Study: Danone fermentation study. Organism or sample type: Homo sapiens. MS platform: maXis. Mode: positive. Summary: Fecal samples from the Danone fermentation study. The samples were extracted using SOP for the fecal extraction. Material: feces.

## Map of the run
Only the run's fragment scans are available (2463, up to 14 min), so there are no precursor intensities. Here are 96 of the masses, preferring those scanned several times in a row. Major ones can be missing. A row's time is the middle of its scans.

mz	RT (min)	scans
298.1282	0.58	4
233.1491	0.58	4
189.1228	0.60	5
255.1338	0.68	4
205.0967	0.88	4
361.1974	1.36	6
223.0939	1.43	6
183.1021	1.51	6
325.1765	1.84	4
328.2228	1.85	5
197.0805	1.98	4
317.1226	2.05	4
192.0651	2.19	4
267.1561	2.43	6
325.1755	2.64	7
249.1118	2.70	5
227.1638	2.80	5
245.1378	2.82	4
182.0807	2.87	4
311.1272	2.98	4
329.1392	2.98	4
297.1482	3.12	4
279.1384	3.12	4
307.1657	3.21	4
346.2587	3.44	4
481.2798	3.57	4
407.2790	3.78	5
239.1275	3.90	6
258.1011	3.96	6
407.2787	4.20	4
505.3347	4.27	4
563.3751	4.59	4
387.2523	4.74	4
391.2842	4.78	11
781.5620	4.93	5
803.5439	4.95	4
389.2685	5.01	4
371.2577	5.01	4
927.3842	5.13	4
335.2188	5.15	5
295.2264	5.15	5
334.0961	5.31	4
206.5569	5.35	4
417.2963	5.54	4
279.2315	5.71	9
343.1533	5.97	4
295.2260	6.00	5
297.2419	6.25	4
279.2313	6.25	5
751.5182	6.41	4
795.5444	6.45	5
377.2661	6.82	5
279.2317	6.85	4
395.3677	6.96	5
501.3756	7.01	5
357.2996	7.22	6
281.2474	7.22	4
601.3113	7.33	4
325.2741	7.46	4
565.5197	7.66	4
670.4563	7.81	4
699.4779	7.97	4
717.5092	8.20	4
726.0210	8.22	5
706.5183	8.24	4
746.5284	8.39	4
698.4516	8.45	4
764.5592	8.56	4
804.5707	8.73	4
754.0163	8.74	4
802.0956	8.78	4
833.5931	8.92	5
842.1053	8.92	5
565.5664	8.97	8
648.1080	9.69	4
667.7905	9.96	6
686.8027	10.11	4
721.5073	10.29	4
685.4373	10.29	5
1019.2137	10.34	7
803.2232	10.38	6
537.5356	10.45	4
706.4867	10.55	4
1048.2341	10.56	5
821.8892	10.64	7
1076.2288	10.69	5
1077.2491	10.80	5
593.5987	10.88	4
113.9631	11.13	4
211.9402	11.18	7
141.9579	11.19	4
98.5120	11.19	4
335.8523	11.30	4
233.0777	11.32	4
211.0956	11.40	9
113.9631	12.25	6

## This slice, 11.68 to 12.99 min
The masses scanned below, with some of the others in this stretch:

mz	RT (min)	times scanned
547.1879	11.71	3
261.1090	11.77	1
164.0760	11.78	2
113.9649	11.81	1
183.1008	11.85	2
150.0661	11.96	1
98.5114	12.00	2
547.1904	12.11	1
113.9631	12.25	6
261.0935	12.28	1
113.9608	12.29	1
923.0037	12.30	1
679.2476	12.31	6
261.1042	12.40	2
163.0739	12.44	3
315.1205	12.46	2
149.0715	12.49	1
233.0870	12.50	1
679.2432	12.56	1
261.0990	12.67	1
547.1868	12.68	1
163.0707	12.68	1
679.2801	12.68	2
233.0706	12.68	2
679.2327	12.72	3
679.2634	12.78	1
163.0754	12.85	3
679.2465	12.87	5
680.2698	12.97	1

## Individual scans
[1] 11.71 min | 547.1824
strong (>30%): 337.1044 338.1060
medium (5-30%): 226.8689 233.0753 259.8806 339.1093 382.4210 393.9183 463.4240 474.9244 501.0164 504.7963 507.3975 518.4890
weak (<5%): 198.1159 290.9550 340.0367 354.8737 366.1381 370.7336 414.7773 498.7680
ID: Best ion formula, uncertain: C27H31O12+. A better scan would help confirm this. Estimated probability 0.71.
Structure candidates for C27H30O12 [M+H]+, most likely first: COc1cc(C2Oc3c(OC)cc(C=CC(=O)OC4CC(O)(C(=O)O)CC(O)C4O)cc3C2CO)ccc1O, p=14%; COc1cc(C2Oc3c(OC)cc(C=CC(=O)OC4C(O)CC(O)(C(=O)O)CC4O)cc3C2CO)ccc1O, p=3%; not listed, p=83%
Fragment ions: m/z 337.1044 C20H17O5+

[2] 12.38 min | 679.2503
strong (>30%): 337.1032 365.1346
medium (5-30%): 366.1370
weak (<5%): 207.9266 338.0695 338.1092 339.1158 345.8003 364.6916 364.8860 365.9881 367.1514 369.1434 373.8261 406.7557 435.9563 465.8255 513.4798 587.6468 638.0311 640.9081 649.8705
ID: Ranked ion formulas (unconfirmed): C38H40NaO10+ 0.15.

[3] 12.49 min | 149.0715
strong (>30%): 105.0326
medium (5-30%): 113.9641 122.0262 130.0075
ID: Best ion formula, uncertain: C8H9N2O+. Estimated probability 0.63.
Fragment ions: m/z 105.0326 C7H5O+ loss of CH4N2

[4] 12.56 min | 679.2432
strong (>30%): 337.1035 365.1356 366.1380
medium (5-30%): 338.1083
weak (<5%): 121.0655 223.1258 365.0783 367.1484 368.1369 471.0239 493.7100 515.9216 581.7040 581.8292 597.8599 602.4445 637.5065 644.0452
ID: Best ion formula, uncertain: C35H35N8O5S+. A better scan would help confirm this. Estimated probability 0.73.
Structure candidates for C35H34N8O5S [M+H]+, most likely first: [C-]#[N+]C(=Cc1cc2c(s1)-c1ccc(N(C)CCOC(=O)NCc3ccc(COc4nc(N)nc5nc[nH]c45)cc3)cc1C2(C)C)C(=O)OC, p=21%; COC(=O)C(C#N)=Cc1cc2c(s1)-c1ccc(N(C)CCOC(=O)NCc3ccc(COc4nc(N)nc5nc[nH]c45)cc3)cc1C2(C)C, p=10%; not listed, p=69%

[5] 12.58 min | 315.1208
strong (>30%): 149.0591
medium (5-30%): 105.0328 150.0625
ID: Likely Diethylene glycol dibenzoate, O=C(OCCOCCOC(=O)c1ccccc1)c1ccccc1 or a close isomer (C18H18O5, [M+H]+). Estimated probability 0.89.
Structure candidates for C18H18O5 [M+H]+, most likely first: Diethylene glycol dibenzoate, O=C(OCCOCCOC(=O)c1ccccc1)c1ccccc1, p=42%; not listed, p=58%
Fragment ions: m/z 105.0328 C7H5O+; m/z 149.0591 C9H9O2+ loss of C9H10O3

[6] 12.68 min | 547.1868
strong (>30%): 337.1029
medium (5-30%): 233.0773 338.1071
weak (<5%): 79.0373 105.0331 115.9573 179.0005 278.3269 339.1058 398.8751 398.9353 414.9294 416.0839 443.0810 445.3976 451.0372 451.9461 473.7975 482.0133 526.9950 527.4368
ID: Best ion formula, uncertain: C30H31N2O6S+. A better scan would help confirm this. Estimated probability 0.69.
Fragment ions: m/z 233.0773 C8H13N2O6+; m/z 337.1029 C24H17S+

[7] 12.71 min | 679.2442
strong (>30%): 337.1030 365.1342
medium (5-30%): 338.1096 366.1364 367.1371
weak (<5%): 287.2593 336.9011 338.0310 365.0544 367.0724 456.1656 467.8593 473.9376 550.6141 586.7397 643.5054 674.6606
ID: Likely formula C35H34N8O5S ([M+H]+, ion C35H35N8O5S+). A better scan would help confirm this. Estimated probability 0.73.
Structure candidates for C35H34N8O5S [M+H]+, most likely first: [C-]#[N+]C(=Cc1cc2c(s1)-c1ccc(N(C)CCOC(=O)NCc3ccc(COc4nc(N)nc5nc[nH]c45)cc3)cc1C2(C)C)C(=O)OC, p=24%; COC(=O)C(C#N)=Cc1cc2c(s1)-c1ccc(N(C)CCOC(=O)NCc3ccc(COc4nc(N)nc5nc[nH]c45)cc3)cc1C2(C)C, p=12%; not listed, p=64%

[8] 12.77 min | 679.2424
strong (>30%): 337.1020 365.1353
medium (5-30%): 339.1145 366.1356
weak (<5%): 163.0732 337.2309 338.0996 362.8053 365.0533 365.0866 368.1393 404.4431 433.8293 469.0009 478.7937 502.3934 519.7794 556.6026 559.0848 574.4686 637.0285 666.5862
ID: Likely formula C35H34N8O5S ([M+H]+, ion C35H35N8O5S+). A better scan would help confirm this. Estimated probability 0.74.
Structure candidates for C35H34N8O5S [M+H]+, most likely first: [C-]#[N+]C(=Cc1cc2c(s1)-c1ccc(N(C)CCOC(=O)NCc3ccc(COc4nc(N)nc5nc[nH]c45)cc3)cc1C2(C)C)C(=O)OC, p=24%; COC(=O)C(C#N)=Cc1cc2c(s1)-c1ccc(N(C)CCOC(=O)NCc3ccc(COc4nc(N)nc5nc[nH]c45)cc3)cc1C2(C)C, p=12%; not listed, p=64%

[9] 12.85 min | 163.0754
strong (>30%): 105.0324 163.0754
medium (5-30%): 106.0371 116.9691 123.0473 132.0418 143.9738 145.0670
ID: Ion formula C10H11O2+; adduct and structure open. A better scan would help confirm this.

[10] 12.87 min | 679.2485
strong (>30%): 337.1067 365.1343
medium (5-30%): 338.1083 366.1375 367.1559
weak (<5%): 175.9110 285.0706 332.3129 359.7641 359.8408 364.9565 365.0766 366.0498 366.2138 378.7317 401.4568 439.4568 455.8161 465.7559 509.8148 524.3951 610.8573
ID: Ranked ion formulas (unconfirmed): C35H39N2O12+ 0.12.

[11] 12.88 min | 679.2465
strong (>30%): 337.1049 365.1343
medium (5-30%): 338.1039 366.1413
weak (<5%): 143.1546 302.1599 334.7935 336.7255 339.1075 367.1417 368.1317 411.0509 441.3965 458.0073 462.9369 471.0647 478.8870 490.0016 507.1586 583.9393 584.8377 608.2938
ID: Best ion formula, uncertain: C35H35N8O5S+. A better scan would help confirm this. Estimated probability 0.70.
Structure candidates for C35H34N8O5S [M+H]+, most likely first: [C-]#[N+]C(=Cc1cc2c(s1)-c1ccc(N(C)CCOC(=O)NCc3ccc(COc4nc(N)nc5nc[nH]c45)cc3)cc1C2(C)C)C(=O)OC, p=19%; COC(=O)C(C#N)=Cc1cc2c(s1)-c1ccc(N(C)CCOC(=O)NCc3ccc(COc4nc(N)nc5nc[nH]c45)cc3)cc1C2(C)C, p=7%; not listed, p=74%
Fragment ions: m/z 143.1546 C8H19N2+; m/z 368.1317 C21H22NO3S+

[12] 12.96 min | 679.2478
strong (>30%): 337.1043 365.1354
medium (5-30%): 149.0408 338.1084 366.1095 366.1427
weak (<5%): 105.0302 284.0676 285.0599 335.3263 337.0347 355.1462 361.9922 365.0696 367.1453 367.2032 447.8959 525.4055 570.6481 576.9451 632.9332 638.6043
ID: Best ion formula, uncertain: C35H35N8O5S+. A better scan would help confirm this. Estimated probability 0.74.
Structure candidates for C35H34N8O5S [M+H]+, most likely first: [C-]#[N+]C(=Cc1cc2c(s1)-c1ccc(N(C)CCOC(=O)NCc3ccc(COc4nc(N)nc5nc[nH]c45)cc3)cc1C2(C)C)C(=O)OC, p=19%; COC(=O)C(C#N)=Cc1cc2c(s1)-c1ccc(N(C)CCOC(=O)NCc3ccc(COc4nc(N)nc5nc[nH]c45)cc3)cc1C2(C)C, p=10%; not listed, p=71%
Fragment ions: m/z 366.1427 C20H20N3O4+

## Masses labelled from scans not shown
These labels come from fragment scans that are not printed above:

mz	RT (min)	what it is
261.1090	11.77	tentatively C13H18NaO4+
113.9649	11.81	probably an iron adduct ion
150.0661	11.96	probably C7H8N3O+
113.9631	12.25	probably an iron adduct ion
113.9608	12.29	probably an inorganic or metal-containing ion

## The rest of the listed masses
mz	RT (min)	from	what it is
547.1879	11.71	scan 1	tentatively C27H31O12+
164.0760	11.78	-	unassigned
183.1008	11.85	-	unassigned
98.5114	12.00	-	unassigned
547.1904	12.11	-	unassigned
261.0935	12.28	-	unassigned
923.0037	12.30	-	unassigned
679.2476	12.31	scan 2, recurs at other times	unassigned (perhaps background, or a peak's tail)
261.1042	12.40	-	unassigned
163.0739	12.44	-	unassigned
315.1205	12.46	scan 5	likely Diethylene glycol dibenzoate or an isomer, C18H18O5 [M+H]+, usually a lab contaminant
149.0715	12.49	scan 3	tentatively C8H9N2O+
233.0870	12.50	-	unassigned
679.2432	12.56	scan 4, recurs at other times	tentatively C35H35N8O5S+ (perhaps background, or a peak's tail)
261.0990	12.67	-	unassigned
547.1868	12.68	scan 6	tentatively C30H31N2O6S+
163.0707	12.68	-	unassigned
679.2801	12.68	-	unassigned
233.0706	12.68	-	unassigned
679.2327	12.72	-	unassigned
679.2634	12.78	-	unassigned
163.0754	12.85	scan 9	probably C10H11O2+
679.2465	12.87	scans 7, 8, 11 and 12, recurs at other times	probably C35H34N8O5S [M+H]+ (perhaps background, or a peak's tail)
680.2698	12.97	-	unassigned